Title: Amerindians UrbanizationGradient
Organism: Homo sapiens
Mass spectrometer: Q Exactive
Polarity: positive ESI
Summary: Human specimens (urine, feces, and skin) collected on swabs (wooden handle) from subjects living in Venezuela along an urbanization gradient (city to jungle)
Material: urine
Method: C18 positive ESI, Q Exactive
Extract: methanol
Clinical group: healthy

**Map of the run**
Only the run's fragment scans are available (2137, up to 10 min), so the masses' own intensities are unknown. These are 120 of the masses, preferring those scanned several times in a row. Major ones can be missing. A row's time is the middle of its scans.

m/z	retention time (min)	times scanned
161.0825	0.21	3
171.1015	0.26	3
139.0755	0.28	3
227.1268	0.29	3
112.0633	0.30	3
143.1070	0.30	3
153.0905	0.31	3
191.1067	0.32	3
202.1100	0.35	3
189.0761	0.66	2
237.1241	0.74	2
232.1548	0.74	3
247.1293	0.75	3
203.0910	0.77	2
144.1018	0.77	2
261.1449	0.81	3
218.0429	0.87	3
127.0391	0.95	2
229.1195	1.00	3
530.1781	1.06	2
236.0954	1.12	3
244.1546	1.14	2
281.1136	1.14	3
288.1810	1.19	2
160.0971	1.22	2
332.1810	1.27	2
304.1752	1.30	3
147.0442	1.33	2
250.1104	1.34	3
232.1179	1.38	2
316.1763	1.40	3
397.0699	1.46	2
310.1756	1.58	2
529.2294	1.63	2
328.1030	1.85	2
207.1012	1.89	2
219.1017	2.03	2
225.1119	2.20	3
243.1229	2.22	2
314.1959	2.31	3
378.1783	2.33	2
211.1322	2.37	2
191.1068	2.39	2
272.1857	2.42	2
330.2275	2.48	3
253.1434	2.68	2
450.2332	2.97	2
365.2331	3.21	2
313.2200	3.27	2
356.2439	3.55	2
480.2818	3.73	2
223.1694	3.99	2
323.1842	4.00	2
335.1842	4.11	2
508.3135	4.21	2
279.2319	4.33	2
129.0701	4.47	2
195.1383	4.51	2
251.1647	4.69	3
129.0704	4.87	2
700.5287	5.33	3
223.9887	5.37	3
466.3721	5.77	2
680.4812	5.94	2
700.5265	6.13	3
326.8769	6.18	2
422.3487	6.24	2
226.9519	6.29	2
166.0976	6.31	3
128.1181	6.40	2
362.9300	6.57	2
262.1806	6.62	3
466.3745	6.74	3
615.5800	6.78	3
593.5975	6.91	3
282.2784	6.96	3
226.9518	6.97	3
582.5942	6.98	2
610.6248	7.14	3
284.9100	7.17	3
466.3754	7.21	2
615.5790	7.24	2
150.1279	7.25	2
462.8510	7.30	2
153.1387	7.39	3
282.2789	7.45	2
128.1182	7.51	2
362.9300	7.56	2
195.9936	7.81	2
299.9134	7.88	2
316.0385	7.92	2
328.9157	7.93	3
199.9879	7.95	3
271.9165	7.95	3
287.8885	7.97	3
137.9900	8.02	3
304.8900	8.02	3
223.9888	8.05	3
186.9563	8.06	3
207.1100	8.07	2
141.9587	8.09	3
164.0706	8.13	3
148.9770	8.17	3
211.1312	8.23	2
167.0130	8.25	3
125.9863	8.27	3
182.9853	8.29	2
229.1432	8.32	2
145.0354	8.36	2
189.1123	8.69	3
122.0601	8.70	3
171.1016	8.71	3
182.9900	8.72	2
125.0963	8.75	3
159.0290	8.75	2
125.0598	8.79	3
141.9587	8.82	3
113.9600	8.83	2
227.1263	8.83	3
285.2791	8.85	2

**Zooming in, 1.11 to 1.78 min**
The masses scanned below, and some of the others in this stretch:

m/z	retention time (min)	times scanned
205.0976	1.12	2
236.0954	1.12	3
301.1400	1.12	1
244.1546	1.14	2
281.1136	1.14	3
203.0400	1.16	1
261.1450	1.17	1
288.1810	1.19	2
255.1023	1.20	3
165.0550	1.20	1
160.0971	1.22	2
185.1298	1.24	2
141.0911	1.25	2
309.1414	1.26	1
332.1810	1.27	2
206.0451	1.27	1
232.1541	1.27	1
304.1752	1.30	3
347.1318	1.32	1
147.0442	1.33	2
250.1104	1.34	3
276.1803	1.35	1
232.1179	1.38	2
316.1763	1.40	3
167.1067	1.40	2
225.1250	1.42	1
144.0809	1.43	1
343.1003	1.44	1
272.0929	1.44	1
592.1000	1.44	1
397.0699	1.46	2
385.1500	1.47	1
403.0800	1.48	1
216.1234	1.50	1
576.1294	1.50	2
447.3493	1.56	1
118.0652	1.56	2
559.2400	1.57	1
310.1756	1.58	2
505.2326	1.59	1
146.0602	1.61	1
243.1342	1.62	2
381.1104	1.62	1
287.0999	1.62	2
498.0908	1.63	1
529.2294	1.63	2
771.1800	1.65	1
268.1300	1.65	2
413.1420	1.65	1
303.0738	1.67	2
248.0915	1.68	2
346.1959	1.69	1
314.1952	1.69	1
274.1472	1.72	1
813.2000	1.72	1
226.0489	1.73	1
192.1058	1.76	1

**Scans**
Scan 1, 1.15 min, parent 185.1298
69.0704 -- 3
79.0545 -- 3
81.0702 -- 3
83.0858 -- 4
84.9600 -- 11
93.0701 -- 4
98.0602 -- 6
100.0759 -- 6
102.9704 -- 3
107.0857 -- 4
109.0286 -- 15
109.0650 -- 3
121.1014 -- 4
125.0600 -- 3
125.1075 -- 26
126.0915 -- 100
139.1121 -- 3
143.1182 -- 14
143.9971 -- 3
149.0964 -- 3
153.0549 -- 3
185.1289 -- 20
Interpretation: Likely formula C9H16N2O2 ([M+H]+, ion C9H17N2O2+). Confidence 0.80.
Possible structures for C9H16N2O2 [M+H]+ (probability):
N-[3-(2-oxopyrrolidin-1-yl)propyl]acetamide, CC(=O)NCCCN1CCCC1=O: 35%
not listed: 65%
Peak assignments:
185.1289: precursor
143.1182: C7H15N2O+ (C2H2O lost)
126.0915: C7H12NO+ (C2H5NO lost)
125.1075: C7H13N2+ (C2H4O2 lost)
107.0857: C8H11+ (CH6N2O2 lost)
100.0759: C5H10NO+ (C4H7NO lost)
98.0602: C5H8NO+ (C4H9NO lost)

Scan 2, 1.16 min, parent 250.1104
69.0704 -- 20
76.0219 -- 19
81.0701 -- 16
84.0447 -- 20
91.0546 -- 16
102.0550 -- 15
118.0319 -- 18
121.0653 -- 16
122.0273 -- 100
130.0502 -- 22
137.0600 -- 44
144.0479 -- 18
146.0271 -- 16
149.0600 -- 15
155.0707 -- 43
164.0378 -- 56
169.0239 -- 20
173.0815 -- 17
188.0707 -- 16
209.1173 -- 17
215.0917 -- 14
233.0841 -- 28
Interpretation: Best ion formula, uncertain: C10H20NO4S+. A better scan would help confirm this. Confidence 0.75.
Peak assignments:
233.0841: C10H17O4S+ (NH3 lost)
173.0815: C8H13O4+ (C2H7NS lost)
164.0378: C5H10NO3S+ (C5H10O lost)
155.0707: C8H11O3+
149.0600: C9H9O2+
146.0271: C5H8NO2S+
144.0479: C6H10NOS+
137.0600: C8H9O2+
130.0502: C5H8NO3+
122.0273: C3H8NO2S+
121.0653: C8H9O+
118.0319: C4H8NOS+
102.0550: C4H8NO2+
91.0546: C7H7+
84.0447: C4H6NO+
81.0701: C6H9+
76.0219: C2H6NS+
69.0704: C5H9+

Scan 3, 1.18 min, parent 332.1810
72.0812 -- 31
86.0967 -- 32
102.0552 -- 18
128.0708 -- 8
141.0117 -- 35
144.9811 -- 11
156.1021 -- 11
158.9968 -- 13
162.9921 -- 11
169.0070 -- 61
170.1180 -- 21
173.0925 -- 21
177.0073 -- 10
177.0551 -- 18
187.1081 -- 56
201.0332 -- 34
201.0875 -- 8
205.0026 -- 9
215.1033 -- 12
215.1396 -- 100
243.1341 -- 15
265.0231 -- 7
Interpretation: Likely formula C14H25N3O6 ([M+H]+, ion C14H26N3O6+). Confidence 0.90.
Peak assignments:
243.1341: C11H19N2O4+ (C3H7NO2 lost)
215.1396: C10H19N2O3+
215.1033: C9H15N2O4+
201.0875: C8H13N2O4+
187.1081: C8H15N2O3+
177.0551: C10H9O3+
173.0925: C7H13N2O3+
170.1180: C9H16NO2+
156.1021: C8H14NO2+
128.0708: C6H10NO2+
102.0552: C4H8NO2+
86.0967: C5H12N+
72.0812: C4H10N+

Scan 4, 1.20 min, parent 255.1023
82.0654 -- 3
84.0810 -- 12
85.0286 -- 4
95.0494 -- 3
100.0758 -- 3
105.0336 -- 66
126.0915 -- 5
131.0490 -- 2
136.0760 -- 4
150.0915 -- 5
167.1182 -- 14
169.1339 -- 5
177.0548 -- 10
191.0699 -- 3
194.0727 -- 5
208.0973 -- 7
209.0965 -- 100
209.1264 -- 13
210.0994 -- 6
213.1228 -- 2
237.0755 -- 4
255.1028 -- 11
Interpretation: Precursor loses CH2O2 to 209.0965, C6H6 to 177.0548. By mass alone: 84.0810 C5H10N+.

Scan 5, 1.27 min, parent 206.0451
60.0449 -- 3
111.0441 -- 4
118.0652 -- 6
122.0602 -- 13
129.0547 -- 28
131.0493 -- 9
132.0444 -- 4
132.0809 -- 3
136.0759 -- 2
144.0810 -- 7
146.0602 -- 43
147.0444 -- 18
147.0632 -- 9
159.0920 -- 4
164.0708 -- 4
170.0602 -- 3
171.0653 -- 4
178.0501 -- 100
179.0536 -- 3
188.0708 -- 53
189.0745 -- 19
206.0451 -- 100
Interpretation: Ion formula C10H8NO4+; adduct and structure open. Confidence 1.00.
Peak assignments:
206.0451: precursor
178.0501: C9H8NO3+ (CO lost)
147.0444: C9H7O2+ (CHNO2 lost)
131.0493: C9H7O+ (CHNO3 lost)
122.0602: C7H8NO+ (C3O3 lost)
118.0652: C8H8N+ (C2O4 lost)

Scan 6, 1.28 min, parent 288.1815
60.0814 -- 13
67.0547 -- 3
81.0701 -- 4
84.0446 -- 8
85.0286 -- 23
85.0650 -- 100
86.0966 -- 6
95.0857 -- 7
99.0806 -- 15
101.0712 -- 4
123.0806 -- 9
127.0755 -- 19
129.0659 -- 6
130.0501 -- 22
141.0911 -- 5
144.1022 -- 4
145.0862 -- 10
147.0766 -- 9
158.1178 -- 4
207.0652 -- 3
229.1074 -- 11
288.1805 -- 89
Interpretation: Likely formula C14H25NO5 ([M+H]+, ion C14H26NO5+). Confidence 0.89.
Possible structures for C14H25NO5 [M+H]+ (probability):
C[N+](C)(C)CC(CC(=O)[O-])OC(=O)CC1CCCCO1 (in silico): 9%
not listed: 91%
Peak assignments:
288.1805: precursor
229.1074: C11H17O5+ (C3H9N lost)
145.0862: C7H13O3+
141.0911: C8H13O2+
130.0501: C5H8NO3+
127.0755: C7H11O2+
123.0806: C8H11O+
99.0806: C6H11O+
95.0857: C7H11+
86.0966: C5H12N+
85.0650: C5H9O+
85.0286: C4H5O2+
84.0446: C4H6NO+
81.0701: C6H9+
60.0814: C3H10N+

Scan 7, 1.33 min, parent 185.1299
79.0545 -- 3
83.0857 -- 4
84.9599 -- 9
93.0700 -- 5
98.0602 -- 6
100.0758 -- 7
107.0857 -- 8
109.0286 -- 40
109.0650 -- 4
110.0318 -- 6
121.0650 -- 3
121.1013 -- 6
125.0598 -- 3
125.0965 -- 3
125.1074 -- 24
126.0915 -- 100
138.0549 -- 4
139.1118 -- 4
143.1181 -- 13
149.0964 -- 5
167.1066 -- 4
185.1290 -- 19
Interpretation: Likely formula C9H16N2O2 ([M+H]+, ion C9H17N2O2+). Confidence 0.80.
Possible structures for C9H16N2O2 [M+H]+ (probability):
N-[3-(2-oxopyrrolidin-1-yl)propyl]acetamide, CC(=O)NCCCN1CCCC1=O: 35%
not listed: 65%
Peak assignments:
185.1290: precursor
143.1181: C7H15N2O+ (C2H2O lost)
126.0915: C7H12NO+ (C2H5NO lost)
125.1074: C7H13N2+ (C2H4O2 lost)
107.0857: C8H11+ (CH6N2O2 lost)
100.0758: C5H10NO+ (C4H7NO lost)
98.0602: C5H8NO+ (C4H9NO lost)
93.0700: C7H9+ (C2H8N2O2 lost)
83.0857: C6H11+

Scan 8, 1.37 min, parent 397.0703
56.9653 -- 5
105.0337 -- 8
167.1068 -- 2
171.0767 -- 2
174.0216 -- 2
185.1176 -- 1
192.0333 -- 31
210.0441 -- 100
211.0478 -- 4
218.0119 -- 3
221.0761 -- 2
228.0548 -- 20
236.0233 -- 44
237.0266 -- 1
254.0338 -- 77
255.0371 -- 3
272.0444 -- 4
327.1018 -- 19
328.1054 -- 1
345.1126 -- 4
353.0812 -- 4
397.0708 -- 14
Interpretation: Ranked ion formulas (unconfirmed): C16H17N2O8S+ 0.50.

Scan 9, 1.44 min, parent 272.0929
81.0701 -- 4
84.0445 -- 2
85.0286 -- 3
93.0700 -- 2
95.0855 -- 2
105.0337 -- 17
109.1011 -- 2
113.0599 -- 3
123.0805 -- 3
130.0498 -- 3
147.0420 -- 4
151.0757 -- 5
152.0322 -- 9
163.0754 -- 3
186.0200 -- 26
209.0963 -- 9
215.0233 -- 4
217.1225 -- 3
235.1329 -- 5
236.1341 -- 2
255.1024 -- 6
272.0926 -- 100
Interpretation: Likely formula C10H19NO4S ([M+Na]+, ion C10H19NNaO4S+). Confidence 0.97. Likely class: Carboxylic acids and derivatives.
Peak assignments:
272.0926: precursor
186.0200: C5H9NNaO3S+ (C5H10O lost)
163.0754: C10H11O2+
152.0322: C5H7NNaO3+
151.0757: C9H11O2+
130.0498: C5H8NO3+
123.0805: C8H11O+
113.0599: C6H9O2+
109.1011: C8H13+
105.0337: C7H5O+
95.0855: C7H11+
93.0700: C7H9+
85.0286: C4H5O2+
84.0445: C4H6NO+
81.0701: C6H9+

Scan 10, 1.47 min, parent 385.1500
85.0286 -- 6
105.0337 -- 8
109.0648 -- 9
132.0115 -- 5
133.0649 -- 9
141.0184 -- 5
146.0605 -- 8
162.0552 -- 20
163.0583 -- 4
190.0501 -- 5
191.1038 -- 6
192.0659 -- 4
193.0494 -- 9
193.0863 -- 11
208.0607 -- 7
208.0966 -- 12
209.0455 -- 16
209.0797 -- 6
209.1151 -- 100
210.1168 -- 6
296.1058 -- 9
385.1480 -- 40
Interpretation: By mass alone: 85.0286 C4H5O2+. Ranked ion formulas (unconfirmed): C19H21N4O5+ 0.15.

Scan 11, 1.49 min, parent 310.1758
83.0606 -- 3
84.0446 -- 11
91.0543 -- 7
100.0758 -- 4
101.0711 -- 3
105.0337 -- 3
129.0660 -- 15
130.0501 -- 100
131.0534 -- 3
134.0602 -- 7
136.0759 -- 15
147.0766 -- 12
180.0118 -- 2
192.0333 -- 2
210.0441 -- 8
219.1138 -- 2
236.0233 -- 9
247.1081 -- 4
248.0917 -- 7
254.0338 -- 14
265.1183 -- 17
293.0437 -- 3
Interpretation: Best ion formula, uncertain: C15H24N3O4+. Confidence 0.89. Likely class: Carboxylic acids and derivatives.
Peak assignments:
265.1183: C13H17N2O4+ (C2H7N lost)
247.1081: C13H15N2O3+
147.0766: C5H11N2O3+
136.0759: C8H10NO+
134.0602: C8H8NO+
130.0501: C5H8NO3+
129.0660: C5H9N2O2+
91.0543: C7H7+
84.0446: C4H6NO+

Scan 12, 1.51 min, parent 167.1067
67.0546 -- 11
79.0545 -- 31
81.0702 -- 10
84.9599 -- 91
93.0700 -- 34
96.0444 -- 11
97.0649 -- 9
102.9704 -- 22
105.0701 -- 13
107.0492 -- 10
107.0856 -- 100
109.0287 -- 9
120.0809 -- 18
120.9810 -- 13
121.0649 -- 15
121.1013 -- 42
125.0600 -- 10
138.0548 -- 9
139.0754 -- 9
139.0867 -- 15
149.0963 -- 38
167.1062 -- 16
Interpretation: Precursor loses H2O to 149.0963, CH2O2 to 121.1013, C2H6O to 121.0649, C2H4O2 to 107.0856. By mass alone: 125.0600 C7H9O2+, 121.1013 C9H13+, 120.0809 C8H10N+, 109.0287 C6H5O2+, 107.0856 C8H11+, 105.0701 C8H9+, 93.0700 C7H9+, 81.0702 C6H9+, 79.0545 C6H7+, 67.0546 C5H7+. Commonly read as 120.0809 (phenylalanine immonium), though other structures fit.

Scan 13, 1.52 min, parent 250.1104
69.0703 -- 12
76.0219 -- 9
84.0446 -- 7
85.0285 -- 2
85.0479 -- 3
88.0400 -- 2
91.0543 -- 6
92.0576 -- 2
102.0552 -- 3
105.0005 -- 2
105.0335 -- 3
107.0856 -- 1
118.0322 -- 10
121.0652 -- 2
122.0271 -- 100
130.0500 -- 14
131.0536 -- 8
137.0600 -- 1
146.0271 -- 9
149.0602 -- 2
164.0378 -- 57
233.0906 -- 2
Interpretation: Likely formula C10H19NO4S ([M+H]+, ion C10H20NO4S+). Confidence 0.71. Likely class: Carboxylic acids and derivatives.
Possible structures for C10H19NO4S [M+H]+ (probability):
N-acetylfelinine*, CC(=O)NC(CSC(C)(C)CCO)C(=O)O: 18%
not listed: 82%
Peak assignments:
164.0378: C5H10NO3S+ (C5H10O lost)
146.0271: C5H8NO2S+
131.0536: C6H11OS+
130.0500: C5H8NO3+
122.0271: C3H8NO2S+
118.0322: C4H8NOS+
91.0543: C7H7+
84.0446: C4H6NO+
76.0219: C2H6NS+
69.0703: C5H9+

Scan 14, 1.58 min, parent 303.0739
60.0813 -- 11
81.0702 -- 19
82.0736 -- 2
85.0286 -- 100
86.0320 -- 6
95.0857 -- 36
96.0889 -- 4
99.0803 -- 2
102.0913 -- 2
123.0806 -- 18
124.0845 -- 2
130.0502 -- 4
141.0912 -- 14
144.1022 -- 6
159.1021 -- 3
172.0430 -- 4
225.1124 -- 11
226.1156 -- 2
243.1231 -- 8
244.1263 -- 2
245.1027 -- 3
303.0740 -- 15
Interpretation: Likely Phenylacetylglutamine, NC(=O)CCC(NC(=O)Cc1ccccc1)C(=O)O (C13H16N2O4, [M+K]+). Confidence 0.85. Likely class: Carboxylic acids and derivatives. This ion alone may not settle the call.
Peak assignments:
303.0740: precursor
144.1022: C7H14NO2+
141.0912: C8H13O2+
123.0806: C8H11O+
95.0857: C7H11+
85.0286: C4H5O2+
81.0702: C6H9+
60.0813: C3H10N+

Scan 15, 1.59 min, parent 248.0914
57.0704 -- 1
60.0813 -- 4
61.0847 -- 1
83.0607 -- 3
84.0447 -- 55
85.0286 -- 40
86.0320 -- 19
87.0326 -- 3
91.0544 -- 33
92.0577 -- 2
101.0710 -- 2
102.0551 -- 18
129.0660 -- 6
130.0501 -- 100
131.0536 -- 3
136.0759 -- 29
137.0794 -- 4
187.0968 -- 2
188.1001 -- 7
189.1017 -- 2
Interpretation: Tentatively N-Phenylacetylglutamic acid, O=C(O)CCC(NC(=O)Cc1ccccc1)C(=O)O or a related isomer (C13H15NO5, [M+H-H2O]+). Confidence 0.62. Likely class: Carboxylic acids and derivatives.
Possible structures for C13H15NO5 [M+H-H2O]+ (probability):
N-Phenylacetylglutamic acid, O=C(O)CCC(NC(=O)Cc1ccccc1)C(=O)O: 44%
not listed: 56%
Peak assignments:
136.0759: C8H10NO+
130.0501: C5H8NO3+
102.0551: C4H8NO2+
91.0544: C7H7+
85.0286: C4H5O2+
84.0447: C4H6NO+

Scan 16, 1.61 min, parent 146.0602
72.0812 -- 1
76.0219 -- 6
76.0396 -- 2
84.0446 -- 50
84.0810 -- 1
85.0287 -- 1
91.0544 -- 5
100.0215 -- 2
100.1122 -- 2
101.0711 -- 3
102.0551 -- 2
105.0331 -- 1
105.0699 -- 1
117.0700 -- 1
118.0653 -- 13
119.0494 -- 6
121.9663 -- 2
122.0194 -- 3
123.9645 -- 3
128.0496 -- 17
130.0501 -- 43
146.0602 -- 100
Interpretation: Ion formula C9H8NO+; adduct and structure open.

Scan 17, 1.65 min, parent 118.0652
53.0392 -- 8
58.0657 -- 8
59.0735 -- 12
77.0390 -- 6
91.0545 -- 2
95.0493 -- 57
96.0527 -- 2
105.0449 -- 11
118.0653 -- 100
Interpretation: Best ion formula, uncertain: C8H8N+.

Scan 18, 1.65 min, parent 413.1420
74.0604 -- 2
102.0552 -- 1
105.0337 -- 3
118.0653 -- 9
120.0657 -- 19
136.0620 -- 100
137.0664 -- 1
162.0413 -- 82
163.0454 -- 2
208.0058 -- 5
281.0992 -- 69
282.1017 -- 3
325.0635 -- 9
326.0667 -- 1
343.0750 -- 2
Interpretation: [M+H]+ of N6-Threonylcarbamoyladenosine (C15H20N6O8); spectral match. O=C(Nc1ncnc2c1ncn2C1OC(CO)C(O)C1O)NC(C(=O)O)C(C)O. Class: Nucleosides, nucleotides, and analogues / Purine nucleosides.
Peak assignments:
281.0992: C10H13N6O4+ (piece *n1cnc2c(NC(=O)NC(C(=O)O)C(C)O)ncnc21)
162.0413: C6H4N5O+
136.0620: C5H6N5+ protonated adenine
120.0657: C4H10NO3+ (piece *NC(C(=O)O)C(C)O)
102.0552: C4H8NO2+
74.0604: C3H8NO+

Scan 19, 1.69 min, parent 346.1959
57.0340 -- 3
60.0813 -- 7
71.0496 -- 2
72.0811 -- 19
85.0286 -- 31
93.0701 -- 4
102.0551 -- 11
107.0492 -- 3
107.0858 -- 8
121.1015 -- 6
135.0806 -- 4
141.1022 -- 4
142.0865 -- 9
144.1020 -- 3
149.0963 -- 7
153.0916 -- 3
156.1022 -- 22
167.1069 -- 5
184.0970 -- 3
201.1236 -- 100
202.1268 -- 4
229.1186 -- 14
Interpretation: Likely formula C15H27N3O6 ([M+H]+, ion C15H28N3O6+). Confidence 0.95. Likely class: Polypeptides.
Possible structures for C15H27N3O6 [M+H]+ (probability):
COC(=O)CC(N)C(=O)NC(C(=O)NC(C(=O)O)C(C)C)C(C)C (in silico): 7%
Asp-Leu-Val, CC(C)CC(NC(=O)C(N)CC(=O)O)C(=O)NC(C(=O)O)C(C)C: 3%
not listed: 90%
Peak assignments:
229.1186: C10H17N2O4+
201.1236: C9H17N2O3+
167.1069: C10H15O2+
156.1022: C8H14NO2+
149.0963: C10H13O+
142.0865: C7H12NO2+
141.1022: C7H13N2O+
121.1015: C9H13+
107.0858: C8H11+
102.0551: C4H8NO2+
85.0286: C4H5O2+
72.0811: C4H10N+
60.0813: C3H10N+

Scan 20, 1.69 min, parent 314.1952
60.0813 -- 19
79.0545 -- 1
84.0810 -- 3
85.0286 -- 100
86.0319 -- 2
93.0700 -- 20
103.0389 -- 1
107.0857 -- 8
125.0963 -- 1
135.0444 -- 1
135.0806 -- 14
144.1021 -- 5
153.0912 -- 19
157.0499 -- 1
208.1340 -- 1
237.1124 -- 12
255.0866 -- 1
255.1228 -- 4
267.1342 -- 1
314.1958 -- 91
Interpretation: CAR 9:2;O, C16H27NO5, [M+H]+; acylcarnitine by its class-specific fragments.
Peak assignments:
314.1958: precursor
255.1228: C13H19O5+ (C3H9N lost)
237.1124: C13H17O4+
153.0912: C9H13O2+
144.1021: C7H14NO2+
135.0806: C9H11O+
107.0857: C8H11+
93.0700: C7H9+
85.0286: C4H5O2+
60.0813: C3H10N+

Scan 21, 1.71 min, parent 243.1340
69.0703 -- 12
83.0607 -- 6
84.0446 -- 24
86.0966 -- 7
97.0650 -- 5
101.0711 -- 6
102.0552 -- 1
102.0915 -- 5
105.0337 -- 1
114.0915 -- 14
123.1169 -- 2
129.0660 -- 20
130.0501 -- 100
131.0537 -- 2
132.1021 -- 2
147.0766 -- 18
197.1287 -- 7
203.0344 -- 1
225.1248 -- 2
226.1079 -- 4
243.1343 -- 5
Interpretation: Likely formula C11H18N2O4 ([M+H]+, ion C11H19N2O4+). Confidence 0.74. Likely class: Carboxylic acids and derivatives.
Peak assignments:
243.1343: precursor
226.1079: C11H16NO4+ (NH3 lost)
197.1287: C10H17N2O2+ (CH2O2 lost)
147.0766: C5H11N2O3+ (C6H8O lost)
130.0501: C5H8NO3+
129.0660: C5H9N2O2+
114.0915: C6H12NO+
102.0915: C5H12NO+
101.0711: C4H9N2O+
97.0650: C6H9O+
86.0966: C5H12N+
84.0446: C4H6NO+
83.0607: C4H7N2+
69.0703: C5H9+

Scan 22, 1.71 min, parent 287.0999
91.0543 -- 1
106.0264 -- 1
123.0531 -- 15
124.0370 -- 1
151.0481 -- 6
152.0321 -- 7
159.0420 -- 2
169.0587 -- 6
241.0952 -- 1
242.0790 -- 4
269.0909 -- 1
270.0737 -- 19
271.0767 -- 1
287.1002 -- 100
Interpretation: Appears at about the same time as scan 14, and the two masses fit one molecule, C13H16N2O4, as [M+K]+ there and [M+Na]+ here. Phenylacetylglutamine, C13H16N2O4, [M+Na]+, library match (level 2). SMILES NC(=O)CCC(NC(=O)Cc1ccccc1)C(=O)O. Belongs to Carboxylic acids and derivatives.
Peak assignments:
287.1002: precursor
270.0737: C13H13NNaO4+ (NH3 lost)
169.0587: C5H10N2NaO3+
152.0321: C5H7NNaO3+
151.0481: C5H8N2NaO2+
123.0531: C4H8N2NaO+

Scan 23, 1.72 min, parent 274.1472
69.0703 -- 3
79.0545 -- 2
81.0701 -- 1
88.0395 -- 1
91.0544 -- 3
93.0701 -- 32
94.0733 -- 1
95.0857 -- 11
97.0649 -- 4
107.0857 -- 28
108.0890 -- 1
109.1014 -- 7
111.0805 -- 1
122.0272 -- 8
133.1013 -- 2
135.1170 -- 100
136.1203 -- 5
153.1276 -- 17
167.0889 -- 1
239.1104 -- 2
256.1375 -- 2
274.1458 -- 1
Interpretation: Ion formula C13H24NO3S+; adduct and structure open. Confidence 0.99.
Peak assignments:
274.1458: precursor
153.1276: C10H17O+
135.1170: C10H15+
122.0272: C3H8NO2S+
109.1014: C8H13+
107.0857: C8H11+
97.0649: C6H9O+
95.0857: C7H11+
93.0701: C7H9+

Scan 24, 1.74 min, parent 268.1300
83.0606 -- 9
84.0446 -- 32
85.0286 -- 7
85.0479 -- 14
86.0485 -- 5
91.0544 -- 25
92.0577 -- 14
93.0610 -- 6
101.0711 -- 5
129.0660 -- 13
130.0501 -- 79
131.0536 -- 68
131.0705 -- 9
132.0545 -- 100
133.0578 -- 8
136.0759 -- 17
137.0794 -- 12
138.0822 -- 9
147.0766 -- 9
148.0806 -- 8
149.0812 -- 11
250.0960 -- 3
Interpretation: By mass alone: 147.0766 C5H11N2O3+, 131.0705 C6H11O3+, 130.0501 C5H8NO3+, 129.0660 C5H9N2O2+, 101.0711 C4H9N2O+, 91.0544 C7H7+, 85.0286 C4H5O2+, 84.0446 C4H6NO+, 83.0606 C4H7N2+. Commonly read as 91.0544 (benzyl or tropylium), 84.0446 (glutamate or glutamine fragment), though other structures fit.

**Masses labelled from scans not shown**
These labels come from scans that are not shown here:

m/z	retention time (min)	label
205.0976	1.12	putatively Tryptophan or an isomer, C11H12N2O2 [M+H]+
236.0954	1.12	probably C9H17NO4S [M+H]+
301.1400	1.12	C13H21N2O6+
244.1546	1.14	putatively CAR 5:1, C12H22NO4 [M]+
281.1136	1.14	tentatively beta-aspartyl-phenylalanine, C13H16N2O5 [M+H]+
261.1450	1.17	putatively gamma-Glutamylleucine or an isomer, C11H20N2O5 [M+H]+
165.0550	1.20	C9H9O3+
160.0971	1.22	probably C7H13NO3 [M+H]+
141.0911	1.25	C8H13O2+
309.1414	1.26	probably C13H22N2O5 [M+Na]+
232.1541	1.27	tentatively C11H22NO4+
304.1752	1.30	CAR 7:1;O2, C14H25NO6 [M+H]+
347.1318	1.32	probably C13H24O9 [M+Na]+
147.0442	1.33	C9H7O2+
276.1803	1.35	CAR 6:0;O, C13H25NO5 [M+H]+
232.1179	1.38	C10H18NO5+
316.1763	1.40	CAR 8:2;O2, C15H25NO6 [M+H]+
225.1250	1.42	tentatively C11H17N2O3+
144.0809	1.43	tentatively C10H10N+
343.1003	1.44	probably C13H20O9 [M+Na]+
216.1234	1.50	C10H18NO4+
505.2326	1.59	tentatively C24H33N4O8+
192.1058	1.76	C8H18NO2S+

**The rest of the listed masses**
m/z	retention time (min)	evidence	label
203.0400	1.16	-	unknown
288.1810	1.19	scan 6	probably C14H25NO5 [M+H]+
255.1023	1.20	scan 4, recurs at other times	unknown (perhaps background, or a peak's tail)
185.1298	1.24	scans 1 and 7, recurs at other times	probably C9H16N2O2 [M+H]+ (perhaps background, or a peak's tail)
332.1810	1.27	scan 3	probably C14H25N3O6 [M+H]+
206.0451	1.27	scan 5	C10H8NO4+
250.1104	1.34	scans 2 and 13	probably C10H19NO4S [M+H]+
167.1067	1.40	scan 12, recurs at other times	unknown (perhaps background, or a peak's tail)
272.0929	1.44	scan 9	probably C10H19NO4S [M+Na]+
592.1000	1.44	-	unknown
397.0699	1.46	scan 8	unknown
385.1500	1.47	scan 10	unknown
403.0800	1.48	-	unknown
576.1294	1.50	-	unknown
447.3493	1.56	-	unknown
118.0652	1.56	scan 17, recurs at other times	tentatively C8H8N+ (perhaps background, or a peak's tail)
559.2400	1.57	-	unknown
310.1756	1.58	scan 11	tentatively C15H24N3O4+
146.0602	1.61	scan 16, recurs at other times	probably C9H8NO+ (perhaps background, or a peak's tail)
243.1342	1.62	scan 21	probably C11H18N2O4 [M+H]+
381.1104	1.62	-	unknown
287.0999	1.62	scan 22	putatively Phenylacetylglutamine, C13H16N2O4 [M+Na]+
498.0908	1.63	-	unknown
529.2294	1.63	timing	probably [2M+H]+ of the molecule that gives 287.0999 (putatively Phenylacetylglutamine)
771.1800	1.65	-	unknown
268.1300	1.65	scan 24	unknown
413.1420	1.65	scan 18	putatively N6-Threonylcarbamoyladenosine, C15H20N6O8 [M+H]+
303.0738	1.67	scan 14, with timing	probably [M+K]+ of the molecule that gives 287.0999 (putatively Phenylacetylglutamine)
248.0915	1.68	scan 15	tentatively N-Phenylacetylglutamic acid or an isomer, C13H15NO5 [M+H-H2O]+
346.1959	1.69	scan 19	probably C15H27N3O6 [M+H]+
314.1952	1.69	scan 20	CAR 9:2;O, C16H27NO5 [M+H]+
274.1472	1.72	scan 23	C13H24NO3S+
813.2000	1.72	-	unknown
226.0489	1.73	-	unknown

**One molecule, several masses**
- At 1.62 min, 3 masses probably come from one molecule, putatively Phenylacetylglutamine (C13H16N2O4): 287.0999 [M+Na]+, 303.0738 [M+K]+ and 529.2294 [2M+H]+.